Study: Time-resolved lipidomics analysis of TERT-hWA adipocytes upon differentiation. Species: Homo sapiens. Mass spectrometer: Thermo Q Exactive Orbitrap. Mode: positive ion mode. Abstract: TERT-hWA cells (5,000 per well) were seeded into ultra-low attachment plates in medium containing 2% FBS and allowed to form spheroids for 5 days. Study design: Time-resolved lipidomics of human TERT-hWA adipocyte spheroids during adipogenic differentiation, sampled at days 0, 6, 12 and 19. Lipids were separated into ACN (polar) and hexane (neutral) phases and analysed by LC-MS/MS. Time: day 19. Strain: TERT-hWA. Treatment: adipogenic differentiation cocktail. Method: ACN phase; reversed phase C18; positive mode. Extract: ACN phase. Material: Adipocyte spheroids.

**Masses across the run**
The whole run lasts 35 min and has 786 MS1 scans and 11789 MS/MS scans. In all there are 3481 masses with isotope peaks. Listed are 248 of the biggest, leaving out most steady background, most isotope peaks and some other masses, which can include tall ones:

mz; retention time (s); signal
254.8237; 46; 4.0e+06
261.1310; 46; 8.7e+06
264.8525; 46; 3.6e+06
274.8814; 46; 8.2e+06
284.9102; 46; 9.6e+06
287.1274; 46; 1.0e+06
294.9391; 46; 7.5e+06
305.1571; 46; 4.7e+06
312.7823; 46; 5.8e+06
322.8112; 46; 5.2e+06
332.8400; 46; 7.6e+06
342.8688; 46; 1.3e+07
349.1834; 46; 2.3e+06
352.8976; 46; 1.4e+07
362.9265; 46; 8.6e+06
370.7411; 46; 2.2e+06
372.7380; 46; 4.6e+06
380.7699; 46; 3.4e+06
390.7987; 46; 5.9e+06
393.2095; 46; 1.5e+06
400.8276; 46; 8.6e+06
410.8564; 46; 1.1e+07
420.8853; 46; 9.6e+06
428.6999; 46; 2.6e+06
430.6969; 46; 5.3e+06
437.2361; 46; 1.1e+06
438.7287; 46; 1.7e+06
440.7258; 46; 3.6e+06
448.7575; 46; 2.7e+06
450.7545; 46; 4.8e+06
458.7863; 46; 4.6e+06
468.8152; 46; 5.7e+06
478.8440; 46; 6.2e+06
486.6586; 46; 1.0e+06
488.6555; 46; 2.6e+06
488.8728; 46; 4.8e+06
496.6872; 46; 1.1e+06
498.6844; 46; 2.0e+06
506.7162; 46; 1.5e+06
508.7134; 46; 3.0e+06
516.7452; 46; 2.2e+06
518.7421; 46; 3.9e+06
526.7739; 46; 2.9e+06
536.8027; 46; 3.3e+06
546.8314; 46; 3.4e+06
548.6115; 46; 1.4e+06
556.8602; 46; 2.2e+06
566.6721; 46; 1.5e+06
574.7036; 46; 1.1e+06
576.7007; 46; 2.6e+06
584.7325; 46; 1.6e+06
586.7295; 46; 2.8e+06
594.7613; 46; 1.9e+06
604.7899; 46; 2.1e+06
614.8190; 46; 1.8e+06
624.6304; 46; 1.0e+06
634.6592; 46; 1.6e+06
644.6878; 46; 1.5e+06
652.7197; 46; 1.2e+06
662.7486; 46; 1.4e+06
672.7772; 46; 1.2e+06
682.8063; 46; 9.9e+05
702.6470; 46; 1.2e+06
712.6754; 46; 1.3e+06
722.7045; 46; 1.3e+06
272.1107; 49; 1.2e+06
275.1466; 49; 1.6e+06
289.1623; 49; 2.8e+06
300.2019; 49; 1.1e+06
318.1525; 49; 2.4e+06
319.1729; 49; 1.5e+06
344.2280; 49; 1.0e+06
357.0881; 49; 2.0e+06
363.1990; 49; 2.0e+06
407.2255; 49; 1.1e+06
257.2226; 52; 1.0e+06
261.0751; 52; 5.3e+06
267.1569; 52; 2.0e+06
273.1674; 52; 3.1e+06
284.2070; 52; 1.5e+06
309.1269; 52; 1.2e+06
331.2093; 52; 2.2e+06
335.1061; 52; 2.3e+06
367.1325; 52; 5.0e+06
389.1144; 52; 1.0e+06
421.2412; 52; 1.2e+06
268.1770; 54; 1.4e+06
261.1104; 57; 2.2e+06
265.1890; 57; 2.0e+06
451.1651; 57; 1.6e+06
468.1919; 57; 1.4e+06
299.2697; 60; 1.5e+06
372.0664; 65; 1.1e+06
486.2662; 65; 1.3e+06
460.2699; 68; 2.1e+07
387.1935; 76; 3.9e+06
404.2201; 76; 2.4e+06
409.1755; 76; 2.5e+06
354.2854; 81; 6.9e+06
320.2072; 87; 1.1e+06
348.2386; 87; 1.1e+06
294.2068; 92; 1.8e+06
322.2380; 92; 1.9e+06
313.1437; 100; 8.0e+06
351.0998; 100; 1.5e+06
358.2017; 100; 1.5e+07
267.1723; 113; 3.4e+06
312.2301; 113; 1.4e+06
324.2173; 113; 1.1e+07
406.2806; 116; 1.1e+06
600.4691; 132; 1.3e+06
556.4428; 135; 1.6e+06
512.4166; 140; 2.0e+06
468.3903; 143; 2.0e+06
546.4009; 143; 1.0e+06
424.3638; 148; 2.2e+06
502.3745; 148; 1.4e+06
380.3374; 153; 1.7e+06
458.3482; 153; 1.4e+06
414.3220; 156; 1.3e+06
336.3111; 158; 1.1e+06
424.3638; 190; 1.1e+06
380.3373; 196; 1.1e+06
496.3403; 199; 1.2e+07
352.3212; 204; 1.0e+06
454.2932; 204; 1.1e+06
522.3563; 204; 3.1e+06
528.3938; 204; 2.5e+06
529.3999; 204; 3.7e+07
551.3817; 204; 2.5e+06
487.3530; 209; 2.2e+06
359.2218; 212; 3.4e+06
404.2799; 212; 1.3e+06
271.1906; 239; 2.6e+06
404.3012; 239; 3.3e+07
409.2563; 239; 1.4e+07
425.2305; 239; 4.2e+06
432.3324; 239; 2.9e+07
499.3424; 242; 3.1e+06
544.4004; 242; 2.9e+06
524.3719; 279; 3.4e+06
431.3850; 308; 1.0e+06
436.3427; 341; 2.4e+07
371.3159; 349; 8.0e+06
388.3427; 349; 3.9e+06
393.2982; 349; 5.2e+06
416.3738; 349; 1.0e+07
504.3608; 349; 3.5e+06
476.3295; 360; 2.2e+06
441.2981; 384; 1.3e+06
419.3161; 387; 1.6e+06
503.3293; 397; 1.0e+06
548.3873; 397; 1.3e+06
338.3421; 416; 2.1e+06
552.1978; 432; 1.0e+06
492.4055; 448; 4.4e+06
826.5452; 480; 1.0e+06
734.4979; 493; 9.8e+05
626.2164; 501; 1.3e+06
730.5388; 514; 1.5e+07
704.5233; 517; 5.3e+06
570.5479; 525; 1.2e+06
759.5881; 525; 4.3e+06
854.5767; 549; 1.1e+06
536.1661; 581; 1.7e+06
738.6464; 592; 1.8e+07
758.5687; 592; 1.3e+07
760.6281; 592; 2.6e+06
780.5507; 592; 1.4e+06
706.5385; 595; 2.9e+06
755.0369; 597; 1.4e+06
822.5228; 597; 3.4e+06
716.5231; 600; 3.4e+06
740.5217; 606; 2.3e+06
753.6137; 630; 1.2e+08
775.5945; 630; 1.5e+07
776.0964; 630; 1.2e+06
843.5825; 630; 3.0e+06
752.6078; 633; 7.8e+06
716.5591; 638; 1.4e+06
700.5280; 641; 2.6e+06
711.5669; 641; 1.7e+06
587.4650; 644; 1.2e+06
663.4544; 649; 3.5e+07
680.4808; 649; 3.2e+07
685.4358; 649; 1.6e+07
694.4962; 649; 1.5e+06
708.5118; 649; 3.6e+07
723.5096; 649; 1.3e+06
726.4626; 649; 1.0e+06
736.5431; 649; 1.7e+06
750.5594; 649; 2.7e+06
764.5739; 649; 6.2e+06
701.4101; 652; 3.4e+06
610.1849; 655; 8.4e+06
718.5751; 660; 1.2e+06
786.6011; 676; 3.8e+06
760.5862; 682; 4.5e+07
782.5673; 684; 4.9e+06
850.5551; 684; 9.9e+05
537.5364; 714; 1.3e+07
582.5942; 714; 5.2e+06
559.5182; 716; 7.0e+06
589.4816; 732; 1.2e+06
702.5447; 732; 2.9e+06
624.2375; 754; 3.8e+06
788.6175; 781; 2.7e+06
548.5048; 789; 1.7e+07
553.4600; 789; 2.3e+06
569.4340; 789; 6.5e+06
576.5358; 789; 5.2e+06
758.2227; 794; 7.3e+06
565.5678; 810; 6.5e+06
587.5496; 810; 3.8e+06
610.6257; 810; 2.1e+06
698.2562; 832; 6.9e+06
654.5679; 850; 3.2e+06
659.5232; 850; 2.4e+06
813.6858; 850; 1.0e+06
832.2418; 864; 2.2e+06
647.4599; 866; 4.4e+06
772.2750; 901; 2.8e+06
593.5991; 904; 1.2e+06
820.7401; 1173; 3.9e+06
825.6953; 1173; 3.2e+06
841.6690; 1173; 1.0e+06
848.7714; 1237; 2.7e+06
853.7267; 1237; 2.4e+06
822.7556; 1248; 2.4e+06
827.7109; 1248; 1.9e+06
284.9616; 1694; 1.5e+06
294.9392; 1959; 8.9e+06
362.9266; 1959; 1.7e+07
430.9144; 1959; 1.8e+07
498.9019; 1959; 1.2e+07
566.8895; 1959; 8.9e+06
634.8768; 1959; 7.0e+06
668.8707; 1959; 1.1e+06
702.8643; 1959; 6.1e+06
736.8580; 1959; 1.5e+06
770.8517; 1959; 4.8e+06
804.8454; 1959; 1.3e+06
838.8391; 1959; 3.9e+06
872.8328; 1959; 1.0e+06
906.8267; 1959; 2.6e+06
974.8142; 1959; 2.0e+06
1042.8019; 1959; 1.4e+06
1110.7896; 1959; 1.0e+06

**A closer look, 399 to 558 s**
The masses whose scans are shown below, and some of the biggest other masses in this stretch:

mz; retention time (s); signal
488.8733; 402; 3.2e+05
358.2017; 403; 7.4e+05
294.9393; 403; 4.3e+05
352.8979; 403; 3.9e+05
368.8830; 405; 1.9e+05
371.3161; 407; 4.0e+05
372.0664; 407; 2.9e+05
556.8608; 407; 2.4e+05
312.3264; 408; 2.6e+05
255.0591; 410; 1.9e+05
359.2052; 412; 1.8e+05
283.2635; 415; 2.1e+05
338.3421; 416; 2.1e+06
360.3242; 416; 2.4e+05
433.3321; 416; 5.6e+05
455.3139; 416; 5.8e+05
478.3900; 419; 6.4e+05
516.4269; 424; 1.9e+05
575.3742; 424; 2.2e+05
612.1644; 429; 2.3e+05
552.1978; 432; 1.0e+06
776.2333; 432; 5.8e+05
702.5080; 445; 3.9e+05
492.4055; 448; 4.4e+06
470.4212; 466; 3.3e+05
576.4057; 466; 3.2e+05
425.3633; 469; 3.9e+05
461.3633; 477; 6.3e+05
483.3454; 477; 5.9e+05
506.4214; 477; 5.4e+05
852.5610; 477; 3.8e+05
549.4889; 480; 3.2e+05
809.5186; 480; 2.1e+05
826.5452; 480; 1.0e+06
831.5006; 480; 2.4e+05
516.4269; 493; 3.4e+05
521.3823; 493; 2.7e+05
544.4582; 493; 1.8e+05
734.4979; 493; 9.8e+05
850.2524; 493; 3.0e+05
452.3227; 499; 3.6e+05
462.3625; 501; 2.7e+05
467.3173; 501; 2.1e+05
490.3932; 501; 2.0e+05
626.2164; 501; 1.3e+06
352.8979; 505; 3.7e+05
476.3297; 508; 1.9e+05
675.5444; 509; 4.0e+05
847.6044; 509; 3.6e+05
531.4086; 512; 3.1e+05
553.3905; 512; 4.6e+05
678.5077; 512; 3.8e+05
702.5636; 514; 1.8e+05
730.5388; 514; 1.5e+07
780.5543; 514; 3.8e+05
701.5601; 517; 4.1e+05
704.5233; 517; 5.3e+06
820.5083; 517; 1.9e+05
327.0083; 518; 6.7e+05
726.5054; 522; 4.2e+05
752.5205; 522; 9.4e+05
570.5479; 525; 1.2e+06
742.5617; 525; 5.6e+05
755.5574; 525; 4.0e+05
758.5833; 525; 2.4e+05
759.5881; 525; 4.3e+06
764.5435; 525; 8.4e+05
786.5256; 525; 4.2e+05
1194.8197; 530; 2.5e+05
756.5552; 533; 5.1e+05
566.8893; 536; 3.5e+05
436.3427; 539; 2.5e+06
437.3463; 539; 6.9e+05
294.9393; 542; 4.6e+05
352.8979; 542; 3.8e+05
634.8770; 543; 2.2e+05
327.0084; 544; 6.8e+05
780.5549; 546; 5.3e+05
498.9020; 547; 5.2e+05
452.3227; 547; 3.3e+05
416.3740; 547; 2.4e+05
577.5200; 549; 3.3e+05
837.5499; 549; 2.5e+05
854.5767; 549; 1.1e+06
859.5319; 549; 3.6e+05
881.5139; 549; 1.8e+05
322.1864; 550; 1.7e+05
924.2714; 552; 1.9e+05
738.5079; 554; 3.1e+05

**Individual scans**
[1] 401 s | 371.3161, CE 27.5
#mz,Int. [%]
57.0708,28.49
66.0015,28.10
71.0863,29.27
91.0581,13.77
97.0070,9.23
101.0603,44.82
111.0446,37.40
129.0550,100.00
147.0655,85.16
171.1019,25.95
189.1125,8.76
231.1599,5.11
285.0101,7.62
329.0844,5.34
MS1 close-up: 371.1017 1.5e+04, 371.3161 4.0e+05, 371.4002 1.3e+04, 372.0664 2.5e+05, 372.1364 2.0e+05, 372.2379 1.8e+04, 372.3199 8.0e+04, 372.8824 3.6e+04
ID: [M+H]+ of C22H42O4, probably Di(2-ethylhexyl) adipate, CCCCC(CC)COC(=O)CCCCC(=O)OCC(CC)CCCC.
Candidates for C22H42O4 [M+H]+, with the chance of each:
  0.85 Di(2-ethylhexyl) adipate, CCCCC(CC)COC(=O)CCCCC(=O)OCC(CC)CCCC
  0.15 something else
Annotated peaks:
  57.0708 C4H9+ (*CCCC)
  71.0863 C5H11+
  101.0603 C5H9O2+
  111.0446 C6H7O2+
  129.0550 C6H9O3+
  147.0655 C6H11O4+
  171.1019 C9H15O3+
  189.1125 C9H17O4+
  231.1599 C12H23O4+

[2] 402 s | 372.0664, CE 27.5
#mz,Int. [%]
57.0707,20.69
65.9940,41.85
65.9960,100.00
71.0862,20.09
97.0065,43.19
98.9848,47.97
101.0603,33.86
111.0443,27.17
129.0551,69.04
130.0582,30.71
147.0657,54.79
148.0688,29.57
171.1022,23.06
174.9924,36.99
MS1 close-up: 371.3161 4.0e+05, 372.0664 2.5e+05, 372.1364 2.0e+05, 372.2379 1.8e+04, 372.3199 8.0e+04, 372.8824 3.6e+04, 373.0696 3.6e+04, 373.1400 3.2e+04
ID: Small ions: 171.1022 C9H15O3+, 147.0657 C6H11O4+, 129.0551 C6H9O3+, 111.0443 C6H7O2+, 101.0603 C5H9O2+. The spectrum may be mixed.

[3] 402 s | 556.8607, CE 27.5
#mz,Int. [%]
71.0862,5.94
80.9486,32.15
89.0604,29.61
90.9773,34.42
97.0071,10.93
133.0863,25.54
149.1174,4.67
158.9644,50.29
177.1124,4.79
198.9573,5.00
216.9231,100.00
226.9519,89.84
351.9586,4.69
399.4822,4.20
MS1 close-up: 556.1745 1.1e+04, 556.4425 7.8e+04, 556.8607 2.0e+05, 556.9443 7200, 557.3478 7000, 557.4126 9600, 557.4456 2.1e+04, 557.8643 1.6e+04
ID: Reads as inorganic or metal-containing ion.

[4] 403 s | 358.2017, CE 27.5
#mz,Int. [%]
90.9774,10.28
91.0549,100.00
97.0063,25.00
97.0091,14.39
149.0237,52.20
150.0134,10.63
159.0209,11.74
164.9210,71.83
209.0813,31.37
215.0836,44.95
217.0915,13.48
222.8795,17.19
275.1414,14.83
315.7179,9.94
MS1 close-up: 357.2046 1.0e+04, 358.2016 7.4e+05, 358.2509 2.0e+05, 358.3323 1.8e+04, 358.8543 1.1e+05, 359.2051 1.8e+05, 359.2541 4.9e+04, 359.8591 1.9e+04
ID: Best ion formula, uncertain: C21H28NO4+. A better scan would help confirm this. Some main peaks are unassigned, so the spectrum may be mixed.

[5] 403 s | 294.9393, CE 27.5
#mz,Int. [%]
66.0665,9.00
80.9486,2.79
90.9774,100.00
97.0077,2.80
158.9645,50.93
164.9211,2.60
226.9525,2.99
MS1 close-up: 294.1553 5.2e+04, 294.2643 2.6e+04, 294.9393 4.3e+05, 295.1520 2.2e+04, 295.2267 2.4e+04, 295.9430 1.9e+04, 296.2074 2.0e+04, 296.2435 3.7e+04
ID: Reads as salt cluster ion.

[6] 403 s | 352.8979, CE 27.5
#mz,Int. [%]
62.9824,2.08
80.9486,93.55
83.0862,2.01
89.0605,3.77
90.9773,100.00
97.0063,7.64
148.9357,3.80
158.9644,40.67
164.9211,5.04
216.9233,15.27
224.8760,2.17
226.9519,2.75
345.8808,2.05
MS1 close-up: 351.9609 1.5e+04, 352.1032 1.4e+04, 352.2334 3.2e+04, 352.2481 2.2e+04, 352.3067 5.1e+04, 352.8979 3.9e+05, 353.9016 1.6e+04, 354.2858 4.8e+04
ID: Reads as inorganic or metal-containing ion.

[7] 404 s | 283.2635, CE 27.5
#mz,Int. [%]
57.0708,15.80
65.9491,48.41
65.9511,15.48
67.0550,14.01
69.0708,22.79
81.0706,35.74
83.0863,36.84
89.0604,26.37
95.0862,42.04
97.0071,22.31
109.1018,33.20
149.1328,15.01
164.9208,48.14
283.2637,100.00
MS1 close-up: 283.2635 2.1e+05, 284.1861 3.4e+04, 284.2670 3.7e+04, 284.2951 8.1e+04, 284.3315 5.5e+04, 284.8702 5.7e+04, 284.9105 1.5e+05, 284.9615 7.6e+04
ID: Ion C18H35O2+, likely [M+H]+ of C18H34O2; structure open.
Annotated peaks:
  57.0708 C4H9+
  67.0550 C5H7+
  69.0708 C5H9+
  81.0706 C6H9+
  83.0863 C6H11+
  95.0862 C7H11+
  109.1018 C8H13+
  149.1328 C11H17+
  283.2637 C18H35O2+ precursor

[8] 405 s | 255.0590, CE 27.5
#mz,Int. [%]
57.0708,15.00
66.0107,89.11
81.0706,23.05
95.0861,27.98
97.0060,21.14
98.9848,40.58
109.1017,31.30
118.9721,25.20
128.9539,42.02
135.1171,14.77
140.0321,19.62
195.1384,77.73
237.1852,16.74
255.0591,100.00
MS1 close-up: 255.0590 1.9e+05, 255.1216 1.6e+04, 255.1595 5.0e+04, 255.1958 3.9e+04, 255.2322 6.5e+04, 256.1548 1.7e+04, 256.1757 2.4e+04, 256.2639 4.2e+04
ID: Unassigned. The spectrum may be mixed.

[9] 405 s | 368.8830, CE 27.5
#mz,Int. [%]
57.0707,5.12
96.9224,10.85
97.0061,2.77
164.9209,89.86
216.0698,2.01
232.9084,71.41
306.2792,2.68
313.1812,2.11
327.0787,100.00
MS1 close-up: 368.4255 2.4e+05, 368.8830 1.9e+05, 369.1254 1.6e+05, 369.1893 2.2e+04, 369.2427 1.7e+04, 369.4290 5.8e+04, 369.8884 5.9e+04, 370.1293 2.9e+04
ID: Reads as inorganic or metal-containing ion. The spectrum may be mixed.

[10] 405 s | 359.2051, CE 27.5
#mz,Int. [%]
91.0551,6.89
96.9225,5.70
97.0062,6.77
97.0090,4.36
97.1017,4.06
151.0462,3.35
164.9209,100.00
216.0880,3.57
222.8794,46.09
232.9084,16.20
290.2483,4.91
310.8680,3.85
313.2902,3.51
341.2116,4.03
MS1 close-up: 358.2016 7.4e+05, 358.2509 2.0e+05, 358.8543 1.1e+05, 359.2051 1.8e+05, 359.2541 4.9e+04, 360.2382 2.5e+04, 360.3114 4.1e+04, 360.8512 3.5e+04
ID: Best ion formula, uncertain: C21H28NO4+. The selected precursor is its M+1 isotope peak. The spectrum may be mixed.

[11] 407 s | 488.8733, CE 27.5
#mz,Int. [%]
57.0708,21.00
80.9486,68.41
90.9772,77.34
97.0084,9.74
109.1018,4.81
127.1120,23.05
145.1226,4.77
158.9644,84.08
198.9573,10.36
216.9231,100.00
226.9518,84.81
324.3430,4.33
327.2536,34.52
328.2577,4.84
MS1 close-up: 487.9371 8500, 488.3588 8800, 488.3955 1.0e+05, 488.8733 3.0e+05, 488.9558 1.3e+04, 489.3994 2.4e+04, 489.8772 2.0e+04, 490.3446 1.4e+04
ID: Reads as inorganic or metal-containing ion.

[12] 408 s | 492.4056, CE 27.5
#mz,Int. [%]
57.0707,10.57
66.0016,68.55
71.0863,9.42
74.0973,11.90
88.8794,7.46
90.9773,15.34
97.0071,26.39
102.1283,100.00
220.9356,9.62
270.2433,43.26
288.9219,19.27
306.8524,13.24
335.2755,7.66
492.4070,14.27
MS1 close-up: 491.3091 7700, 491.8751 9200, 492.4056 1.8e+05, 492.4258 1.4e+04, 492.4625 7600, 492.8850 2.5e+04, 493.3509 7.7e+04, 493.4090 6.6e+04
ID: Best ion formula, uncertain: C30H54NO4+. Class: Benzene and substituted derivatives.
Annotated peaks:
  57.0707 C4H9+
  71.0863 C5H11+
  270.2433 C16H32NO2+
  492.4070 C30H54NO4+ precursor

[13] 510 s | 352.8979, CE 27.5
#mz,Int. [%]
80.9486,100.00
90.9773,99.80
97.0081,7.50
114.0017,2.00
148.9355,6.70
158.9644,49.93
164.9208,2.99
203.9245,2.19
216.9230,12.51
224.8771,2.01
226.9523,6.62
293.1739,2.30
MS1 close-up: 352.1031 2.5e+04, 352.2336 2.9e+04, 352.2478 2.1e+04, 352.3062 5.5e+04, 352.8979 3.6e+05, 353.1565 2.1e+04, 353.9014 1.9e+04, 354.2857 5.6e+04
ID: Reads as inorganic or metal-containing ion.

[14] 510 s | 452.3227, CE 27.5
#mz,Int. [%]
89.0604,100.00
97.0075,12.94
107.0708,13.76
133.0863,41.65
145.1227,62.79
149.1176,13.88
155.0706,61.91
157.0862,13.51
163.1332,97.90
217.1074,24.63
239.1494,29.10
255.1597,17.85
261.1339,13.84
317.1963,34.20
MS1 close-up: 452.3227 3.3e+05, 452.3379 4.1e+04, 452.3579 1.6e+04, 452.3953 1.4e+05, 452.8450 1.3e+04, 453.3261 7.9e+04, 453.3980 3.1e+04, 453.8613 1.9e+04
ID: [M+NH4]+ of C22H42O8, probably Bis[2-(2-butoxyethoxy)ethyl] hexandioate, CCCCOCCOCCOC(=O)CCCCC(=O)OCCOCCOCCCC.
Candidates for C22H42O8 [M+NH4]+, with the chance of each:
  0.72 Bis[2-(2-butoxyethoxy)ethyl] hexandioate, CCCCOCCOCCOC(=O)CCCCC(=O)OCCOCCOCCCC
  0.28 something else
Annotated peaks:
  89.0604 C4H9O2+
  107.0708 C4H11O3+
  133.0863 C6H13O3+
  145.1227 C8H17O2+ (*CCOCCOCCCC)
  149.1176 C7H17O3+
  155.0706 C8H11O3+
  157.0862 C8H13O3+
  163.1332 C8H19O3+ (*OCCOCCOCCCC)
  217.1074 C10H17O5+
  239.1494 C10H23O6+

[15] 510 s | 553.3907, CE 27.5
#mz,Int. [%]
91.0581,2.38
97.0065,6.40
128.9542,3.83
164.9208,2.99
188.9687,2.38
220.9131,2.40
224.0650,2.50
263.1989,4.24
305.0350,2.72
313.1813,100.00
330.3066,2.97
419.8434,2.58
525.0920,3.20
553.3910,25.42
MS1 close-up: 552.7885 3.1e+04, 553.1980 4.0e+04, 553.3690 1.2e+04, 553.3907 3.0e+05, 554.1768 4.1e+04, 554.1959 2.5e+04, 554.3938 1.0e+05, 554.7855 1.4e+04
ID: [M+Na]+ of C30H58O5S; probably CCCCCCCCCCCCOC(=O)CCSCCC(=O)OCCCCCCC(O)CCCCC or a near isomer. Another ion of the same compound would help confirm this.
Annotated peaks:
  263.1989 C15H28NaO2+
  313.1813 C15H30NaO3S+
  553.3910 C30H58NaO5S+ precursor

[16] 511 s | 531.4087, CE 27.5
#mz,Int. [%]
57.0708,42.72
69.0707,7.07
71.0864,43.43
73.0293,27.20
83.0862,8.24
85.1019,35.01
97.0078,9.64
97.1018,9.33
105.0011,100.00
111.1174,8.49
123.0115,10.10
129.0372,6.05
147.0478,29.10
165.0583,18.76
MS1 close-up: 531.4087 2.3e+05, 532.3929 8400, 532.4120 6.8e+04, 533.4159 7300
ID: Elutes with scan 15, and together they fit one molecule, C30H58O5S, as [M+Na]+ there and [M+H]+ here. [M+H]+ of C30H58O5S; probably CCCCCCCCCCCCOC(=O)CCSCCC(=O)OCCCCCCC(O)CCCCC or a near isomer. Class: Carboxylic acids and derivatives.
Annotated peaks:
  57.0708 C4H9+
  69.0707 C5H9+
  71.0864 C5H11+
  73.0293 C3H5O2+
  83.0862 C6H11+
  85.1019 C6H13+
  97.1018 C7H13+
  105.0011 C3H5O2S+
  111.1174 C8H15+
  123.0115 C3H7O3S+
  129.0372 C6H9OS+
  147.0478 C6H11O2S+
  165.0583 C6H13O3S+

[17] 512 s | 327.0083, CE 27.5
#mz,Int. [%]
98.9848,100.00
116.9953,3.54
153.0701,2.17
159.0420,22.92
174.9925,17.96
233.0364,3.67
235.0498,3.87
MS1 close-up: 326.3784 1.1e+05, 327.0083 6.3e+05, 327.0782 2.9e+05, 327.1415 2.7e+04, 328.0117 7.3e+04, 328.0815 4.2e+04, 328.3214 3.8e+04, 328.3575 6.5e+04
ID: Best ion formula, uncertain: C9H19Cl3O4P+.

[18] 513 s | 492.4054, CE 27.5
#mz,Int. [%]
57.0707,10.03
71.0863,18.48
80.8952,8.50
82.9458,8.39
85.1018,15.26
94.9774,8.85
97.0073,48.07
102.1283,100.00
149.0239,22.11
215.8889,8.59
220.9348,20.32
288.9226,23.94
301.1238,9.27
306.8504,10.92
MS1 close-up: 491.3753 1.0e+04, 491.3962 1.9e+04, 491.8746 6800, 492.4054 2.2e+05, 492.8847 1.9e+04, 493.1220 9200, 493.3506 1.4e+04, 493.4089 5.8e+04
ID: Ion formula C30H54NO4+; adduct and structure open. A better scan would help confirm this.
Annotated peaks:
  57.0707 C4H9+
  71.0863 C5H11+
  85.1018 C6H13+
  149.0239 C8H5O3+

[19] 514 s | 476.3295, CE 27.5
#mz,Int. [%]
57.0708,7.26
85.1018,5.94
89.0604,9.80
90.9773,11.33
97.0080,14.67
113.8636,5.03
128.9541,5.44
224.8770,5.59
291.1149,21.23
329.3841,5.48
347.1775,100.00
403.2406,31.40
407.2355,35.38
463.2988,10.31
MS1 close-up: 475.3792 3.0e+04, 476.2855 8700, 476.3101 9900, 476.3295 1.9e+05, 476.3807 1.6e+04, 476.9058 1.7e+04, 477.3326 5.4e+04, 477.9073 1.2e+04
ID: Tentatively bis(2,4-ditert-butylphenyl) hydrogen phosphite, CC(C)(C)c1ccc(OP(O)Oc2ccc(C(C)(C)C)cc2C(C)(C)C)c(C(C)(C)C)c1 (C28H43O3P, [M+NH4]+).
Candidates for C28H43O3P [M+NH4]+, with the chance of each:
  0.53 bis(2,4-ditert-butylphenyl) hydrogen phosphite, CC(C)(C)c1ccc(OP(O)Oc2ccc(C(C)(C)C)cc2C(C)(C)C)c(C(C)(C)C)c1
  0.47 something else
Annotated peaks:
  57.0708 C4H9+
  85.1018 C6H13+
  291.1149 C16H20O3P+
  347.1775 C20H28O3P+
  403.2406 C24H36O3P+ (C4H11N lost)

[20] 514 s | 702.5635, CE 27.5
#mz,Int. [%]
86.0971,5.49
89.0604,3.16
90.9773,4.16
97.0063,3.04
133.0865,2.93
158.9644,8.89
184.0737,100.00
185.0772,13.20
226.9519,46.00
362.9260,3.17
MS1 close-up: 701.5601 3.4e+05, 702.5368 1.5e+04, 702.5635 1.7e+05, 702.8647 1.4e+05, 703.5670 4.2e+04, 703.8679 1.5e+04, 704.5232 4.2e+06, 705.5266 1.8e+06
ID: Probably SM 34:2;O2, C39H77N2O6P, as [M+H]+. The selected precursor is its M+1 isotope peak. The spectrum may be mixed.

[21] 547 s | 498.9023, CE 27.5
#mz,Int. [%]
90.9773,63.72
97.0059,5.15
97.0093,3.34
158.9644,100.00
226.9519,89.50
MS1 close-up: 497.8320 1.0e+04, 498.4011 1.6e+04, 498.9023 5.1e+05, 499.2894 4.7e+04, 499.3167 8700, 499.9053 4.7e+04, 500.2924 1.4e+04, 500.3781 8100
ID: Reads as salt cluster ion.

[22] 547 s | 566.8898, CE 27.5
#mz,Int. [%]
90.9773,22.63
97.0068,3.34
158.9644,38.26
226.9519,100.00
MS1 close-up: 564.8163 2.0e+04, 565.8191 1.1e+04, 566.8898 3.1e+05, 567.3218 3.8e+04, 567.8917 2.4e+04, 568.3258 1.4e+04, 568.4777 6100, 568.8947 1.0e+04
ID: Reads as salt cluster ion.

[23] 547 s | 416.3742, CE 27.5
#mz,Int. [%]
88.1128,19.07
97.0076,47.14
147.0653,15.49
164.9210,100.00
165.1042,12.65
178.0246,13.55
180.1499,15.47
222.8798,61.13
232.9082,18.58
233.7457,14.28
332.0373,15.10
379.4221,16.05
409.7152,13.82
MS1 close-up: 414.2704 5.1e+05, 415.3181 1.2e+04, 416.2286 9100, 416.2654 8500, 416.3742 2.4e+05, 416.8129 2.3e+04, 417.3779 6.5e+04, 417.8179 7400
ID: Best ion formula, uncertain: C24H50NO4+. A better scan would help confirm this. Some main peaks are unassigned, so the spectrum may be mixed.

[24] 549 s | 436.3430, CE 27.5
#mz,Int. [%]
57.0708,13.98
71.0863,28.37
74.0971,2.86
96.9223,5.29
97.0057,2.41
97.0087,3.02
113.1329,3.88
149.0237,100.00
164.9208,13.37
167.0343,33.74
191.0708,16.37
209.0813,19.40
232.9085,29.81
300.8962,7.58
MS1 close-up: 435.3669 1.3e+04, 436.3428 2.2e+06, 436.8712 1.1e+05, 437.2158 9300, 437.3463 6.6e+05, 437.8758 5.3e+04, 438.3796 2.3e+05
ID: Tentatively Diisononyl phthalate, CC(C)CCCCCCOC(=O)c1ccccc1C(=O)OCCCCCCC(C)C or a related isomer (C26H42O4, [M+NH4]+). Class: Benzene and substituted derivatives.
Candidates for C26H42O4 [M+NH4]+, with the chance of each:
  0.27 Diisononyl phthalate, CC(C)CCCCCCOC(=O)c1ccccc1C(=O)OCCCCCCC(C)C
  0.03 3-O-pentadecyl 1-O-propyl benzene-1,3-dicarboxylate, CCCCCCCCCCCCCCCOC(=O)c1cccc(C(=O)OCCC)c1
  0.03 Dinonyl phthalate, CCCCCCCCCOC(=O)c1ccccc1C(=O)OCCCCCCCCC
  0.03 Octyl decyl phthalate, CCCCCCCCCCOC(=O)c1ccccc1C(=O)OCCCCCCCC
  0.64 something else
Annotated peaks:
  57.0708 C4H9+
  71.0863 C5H11+
  149.0237 C8H5O3+
  167.0343 C8H7O4+
  191.0708 C11H11O3+
  209.0813 C11H13O4+

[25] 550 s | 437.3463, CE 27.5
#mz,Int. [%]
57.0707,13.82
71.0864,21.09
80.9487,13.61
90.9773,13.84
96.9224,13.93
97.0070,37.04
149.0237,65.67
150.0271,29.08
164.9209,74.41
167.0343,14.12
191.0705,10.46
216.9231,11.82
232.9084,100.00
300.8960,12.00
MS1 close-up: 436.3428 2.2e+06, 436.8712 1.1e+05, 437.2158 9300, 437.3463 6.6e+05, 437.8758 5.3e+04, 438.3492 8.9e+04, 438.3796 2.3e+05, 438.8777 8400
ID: Ion formula C26H46NO4+; adduct and structure open. The selected precursor is its M+1 isotope peak.

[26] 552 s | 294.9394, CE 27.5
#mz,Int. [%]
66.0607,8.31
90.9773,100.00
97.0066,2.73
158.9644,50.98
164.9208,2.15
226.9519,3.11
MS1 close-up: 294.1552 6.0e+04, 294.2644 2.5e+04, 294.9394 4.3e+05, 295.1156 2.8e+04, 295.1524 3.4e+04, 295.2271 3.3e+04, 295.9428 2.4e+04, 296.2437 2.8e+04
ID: Reads as salt cluster ion.

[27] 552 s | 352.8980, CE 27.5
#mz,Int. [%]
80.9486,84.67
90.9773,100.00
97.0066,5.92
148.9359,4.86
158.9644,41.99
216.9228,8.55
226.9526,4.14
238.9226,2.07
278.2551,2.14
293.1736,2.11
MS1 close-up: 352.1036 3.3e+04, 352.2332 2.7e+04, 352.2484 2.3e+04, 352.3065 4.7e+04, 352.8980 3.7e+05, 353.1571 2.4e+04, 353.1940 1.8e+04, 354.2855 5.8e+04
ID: Reads as inorganic or metal-containing ion.

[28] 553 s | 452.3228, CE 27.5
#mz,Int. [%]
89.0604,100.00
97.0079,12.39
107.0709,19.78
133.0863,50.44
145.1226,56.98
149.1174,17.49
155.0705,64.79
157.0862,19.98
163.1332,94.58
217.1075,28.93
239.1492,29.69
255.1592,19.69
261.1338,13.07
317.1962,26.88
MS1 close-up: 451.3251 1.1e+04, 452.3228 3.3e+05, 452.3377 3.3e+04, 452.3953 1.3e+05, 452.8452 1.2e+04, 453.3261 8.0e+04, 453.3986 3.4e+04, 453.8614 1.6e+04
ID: [M+NH4]+ of C22H42O8, probably Bis[2-(2-butoxyethoxy)ethyl] hexandioate, CCCCOCCOCCOC(=O)CCCCC(=O)OCCOCCOCCCC.
Candidates for C22H42O8 [M+NH4]+, with the chance of each:
  0.72 Bis[2-(2-butoxyethoxy)ethyl] hexandioate, CCCCOCCOCCOC(=O)CCCCC(=O)OCCOCCOCCCC
  0.28 something else
Annotated peaks:
  89.0604 C4H9O2+
  107.0709 C4H11O3+
  133.0863 C6H13O3+
  145.1226 C8H17O2+ (*CCOCCOCCCC)
  149.1174 C7H17O3+
  155.0705 C8H11O3+
  157.0862 C8H13O3+
  163.1332 C8H19O3+ (*OCCOCCOCCCC)
  217.1075 C10H17O5+
  239.1492 C10H23O6+

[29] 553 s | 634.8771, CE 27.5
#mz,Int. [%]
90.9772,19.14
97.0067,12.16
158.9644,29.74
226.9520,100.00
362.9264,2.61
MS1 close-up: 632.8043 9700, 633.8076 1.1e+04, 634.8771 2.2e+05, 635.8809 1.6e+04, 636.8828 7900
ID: Reads as salt cluster ion.

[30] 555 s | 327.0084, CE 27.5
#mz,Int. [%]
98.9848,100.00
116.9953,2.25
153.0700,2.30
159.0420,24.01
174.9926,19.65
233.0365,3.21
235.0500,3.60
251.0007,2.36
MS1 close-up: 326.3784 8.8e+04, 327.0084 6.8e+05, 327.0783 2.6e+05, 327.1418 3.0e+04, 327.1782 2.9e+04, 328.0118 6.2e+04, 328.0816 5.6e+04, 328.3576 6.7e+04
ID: Best ion formula, uncertain: C9H19Cl3O4P+.

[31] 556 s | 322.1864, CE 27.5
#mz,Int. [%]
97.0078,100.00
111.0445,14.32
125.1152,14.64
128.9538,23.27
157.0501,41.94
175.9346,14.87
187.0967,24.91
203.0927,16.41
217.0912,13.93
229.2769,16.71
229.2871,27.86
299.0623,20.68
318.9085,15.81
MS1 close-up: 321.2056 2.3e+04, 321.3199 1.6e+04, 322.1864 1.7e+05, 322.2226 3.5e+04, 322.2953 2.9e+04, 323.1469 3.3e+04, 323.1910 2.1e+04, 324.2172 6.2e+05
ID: Best ion formula, uncertain: C14H28NO7+. This spectrum alone may not be enough to confirm it. Some main peaks are unassigned, so the spectrum may be mixed.

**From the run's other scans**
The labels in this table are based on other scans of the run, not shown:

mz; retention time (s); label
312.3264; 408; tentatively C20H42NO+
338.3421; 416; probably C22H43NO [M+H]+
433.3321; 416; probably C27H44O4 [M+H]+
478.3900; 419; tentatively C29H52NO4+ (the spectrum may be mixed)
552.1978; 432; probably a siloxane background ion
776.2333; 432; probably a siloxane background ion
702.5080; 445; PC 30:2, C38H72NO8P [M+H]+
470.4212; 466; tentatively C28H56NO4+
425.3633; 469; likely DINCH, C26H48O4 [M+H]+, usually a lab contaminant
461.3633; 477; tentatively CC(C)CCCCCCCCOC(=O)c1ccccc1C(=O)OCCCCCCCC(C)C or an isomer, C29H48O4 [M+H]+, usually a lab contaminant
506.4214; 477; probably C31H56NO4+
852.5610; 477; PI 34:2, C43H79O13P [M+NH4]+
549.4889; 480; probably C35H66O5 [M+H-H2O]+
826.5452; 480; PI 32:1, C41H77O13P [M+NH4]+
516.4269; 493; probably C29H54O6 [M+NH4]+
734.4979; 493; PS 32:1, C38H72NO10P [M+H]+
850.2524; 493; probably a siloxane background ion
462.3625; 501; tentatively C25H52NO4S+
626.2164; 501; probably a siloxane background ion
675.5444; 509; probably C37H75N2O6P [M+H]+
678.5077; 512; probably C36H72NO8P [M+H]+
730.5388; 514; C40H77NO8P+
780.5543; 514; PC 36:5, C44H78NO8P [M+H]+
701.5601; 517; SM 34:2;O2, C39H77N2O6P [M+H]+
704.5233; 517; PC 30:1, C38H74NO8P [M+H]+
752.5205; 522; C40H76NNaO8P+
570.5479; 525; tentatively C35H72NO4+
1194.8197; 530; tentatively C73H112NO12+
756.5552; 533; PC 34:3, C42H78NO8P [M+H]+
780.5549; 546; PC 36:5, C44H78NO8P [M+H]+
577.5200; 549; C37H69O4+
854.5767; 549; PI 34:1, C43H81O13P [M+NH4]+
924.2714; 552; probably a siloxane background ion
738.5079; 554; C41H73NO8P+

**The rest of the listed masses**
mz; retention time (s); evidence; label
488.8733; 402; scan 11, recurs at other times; probably an inorganic or metal-containing ion (perhaps background, or a peak's tail)
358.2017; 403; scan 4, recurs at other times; tentatively C21H28NO4+ (the spectrum may be mixed) (perhaps background, or a peak's tail)
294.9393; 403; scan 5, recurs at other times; probably a salt cluster ion (perhaps background, or a peak's tail)
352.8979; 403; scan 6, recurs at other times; probably an inorganic or metal-containing ion (perhaps background, or a peak's tail)
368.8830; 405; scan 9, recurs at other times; probably an inorganic or metal-containing ion (perhaps background, or a peak's tail)
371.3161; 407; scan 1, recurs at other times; likely Di(2-ethylhexyl) adipate, C22H42O4 [M+H]+, usually a lab contaminant (perhaps background, or a peak's tail)
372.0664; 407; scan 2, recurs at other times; unknown (perhaps background, or a peak's tail)
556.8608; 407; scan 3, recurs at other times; probably an inorganic or metal-containing ion (perhaps background, or a peak's tail)
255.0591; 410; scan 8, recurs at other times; unknown (perhaps background, or a peak's tail)
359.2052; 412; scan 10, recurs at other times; perhaps an isotope peak of C21H28NO4+ (perhaps background, or a peak's tail)
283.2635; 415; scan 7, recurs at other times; probably C18H34O2 [M+H]+ (perhaps background, or a peak's tail)
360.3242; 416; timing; probably [M+Na]+ of the molecule that gives 338.3421 (C22H43NO)
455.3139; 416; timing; probably [M+Na]+ of the molecule that gives 433.3321 (C27H44O4)
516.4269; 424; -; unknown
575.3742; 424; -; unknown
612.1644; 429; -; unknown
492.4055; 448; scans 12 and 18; tentatively C30H54NO4+
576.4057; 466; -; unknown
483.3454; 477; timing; probably [M+Na]+ of the molecule that gives 461.3633 (C29H48O4), usually a lab contaminant
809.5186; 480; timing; probably [M+H]+ of the molecule that gives 826.5452 (PI 32:1)
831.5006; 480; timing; probably [M+Na]+ of the molecule that gives 826.5452 (PI 32:1)
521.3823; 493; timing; probably [M+Na]+ of the molecule that gives 516.4269 (C29H54O6)
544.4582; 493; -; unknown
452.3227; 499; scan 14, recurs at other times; likely Bis[2-(2-butoxyethoxy)ethyl] hexandioate, C22H42O8 [M+NH4]+, usually a lab contaminant (perhaps background, or a peak's tail)
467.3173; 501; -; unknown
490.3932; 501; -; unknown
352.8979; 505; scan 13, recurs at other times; probably an inorganic or metal-containing ion (perhaps background, or a peak's tail)
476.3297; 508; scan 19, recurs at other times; tentatively bis(2,4-ditert-butylphenyl) hydrogen phosphite, C28H43O3P [M+NH4]+, usually a lab contaminant (perhaps background, or a peak's tail)
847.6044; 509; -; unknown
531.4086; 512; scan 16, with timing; probably [M+H]+ of the molecule that gives 553.3905 (likely CCCCCCCCCCCCOC(=O)CCSCCC(=O)OCCCCCCC(O)CCCCC or an isomer), usually a lab contaminant
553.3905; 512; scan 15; likely CCCCCCCCCCCCOC(=O)CCSCCC(=O)OCCCCCCC(O)CCCCC or an isomer, C30H58O5S [M+Na]+, usually a lab contaminant
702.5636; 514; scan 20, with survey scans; probably an isotope peak of 701.5601
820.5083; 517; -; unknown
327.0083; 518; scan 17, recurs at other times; tentatively C9H19Cl3O4P+ (perhaps background, or a peak's tail)
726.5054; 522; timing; probably [M+Na]+ of the molecule that gives 704.5233 (PC 30:1)
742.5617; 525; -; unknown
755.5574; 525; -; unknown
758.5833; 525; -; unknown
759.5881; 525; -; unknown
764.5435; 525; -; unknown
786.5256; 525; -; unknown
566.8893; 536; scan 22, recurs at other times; probably a salt cluster ion (perhaps background, or a peak's tail)
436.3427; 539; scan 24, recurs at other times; tentatively Diisononyl phthalate or an isomer, C26H42O4 [M+NH4]+, usually a lab contaminant (perhaps background, or a peak's tail)
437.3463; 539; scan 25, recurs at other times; perhaps an isotope peak of C26H46NO4+ (perhaps background, or a peak's tail)
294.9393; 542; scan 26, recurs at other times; probably a salt cluster ion (perhaps background, or a peak's tail)
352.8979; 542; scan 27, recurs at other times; probably an inorganic or metal-containing ion (perhaps background, or a peak's tail)
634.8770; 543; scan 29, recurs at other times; probably a salt cluster ion (perhaps background, or a peak's tail)
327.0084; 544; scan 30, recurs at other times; tentatively C9H19Cl3O4P+ (perhaps background, or a peak's tail)
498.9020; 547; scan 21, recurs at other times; probably a salt cluster ion (perhaps background, or a peak's tail)
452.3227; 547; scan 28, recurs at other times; likely Bis[2-(2-butoxyethoxy)ethyl] hexandioate, C22H42O8 [M+NH4]+, usually a lab contaminant (perhaps background, or a peak's tail)
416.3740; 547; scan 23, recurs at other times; tentatively C24H50NO4+ (the spectrum may be mixed) (perhaps background, or a peak's tail)
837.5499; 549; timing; probably [M+H]+ of the molecule that gives 854.5767 (PI 34:1)
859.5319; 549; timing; probably [M+Na]+ of the molecule that gives 854.5767 (PI 34:1)
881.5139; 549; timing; probably [M+2Na-H]+ of the molecule that gives 854.5767 (PI 34:1)
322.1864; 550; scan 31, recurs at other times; tentatively C14H28NO7+ (the spectrum may be mixed) (perhaps background, or a peak's tail)

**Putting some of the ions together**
- At 416 s, 2 masses probably come from one molecule, C22H43NO: 338.3421 [M+H]+ and 360.3242 [M+Na]+.
- At 416 s, 2 masses probably come from one molecule, C27H44O4: 433.3321 [M+H]+ and 455.3139 [M+Na]+.
- At 477 s, 2 masses probably come from one molecule, tentatively CC(C)CCCCCCCCOC(=O)c1ccccc1C(=O)OCCCCCCCC(C)C or an isomer (C29H48O4), usually a lab contaminant: 461.3633 [M+H]+ and 483.3454 [M+Na]+.
- At 480 s, 3 masses probably come from one molecule, PI 32:1 (C41H77O13P): 826.5452 [M+NH4]+, 809.5186 [M+H]+ and 831.5006 [M+Na]+.
- At 493 s, 2 masses probably come from one molecule, C29H54O6: 516.4269 [M+NH4]+ and 521.3823 [M+Na]+.
- At 512 s, 2 masses probably come from one molecule, likely CCCCCCCCCCCCOC(=O)CCSCCC(=O)OCCCCCCC(O)CCCCC or an isomer (C30H58O5S), usually a lab contaminant: 553.3905 [M+Na]+ and 531.4086 [M+H]+.
- At 517 s, 2 masses probably come from one molecule, PC 30:1 (C38H74NO8P): 704.5233 [M+H]+ and 726.5054 [M+Na]+.
- At 549 s, 4 masses probably come from one molecule, PI 34:1 (C43H81O13P): 854.5767 [M+NH4]+, 837.5499 [M+H]+, 859.5319 [M+Na]+ and 881.5139 [M+2Na-H]+.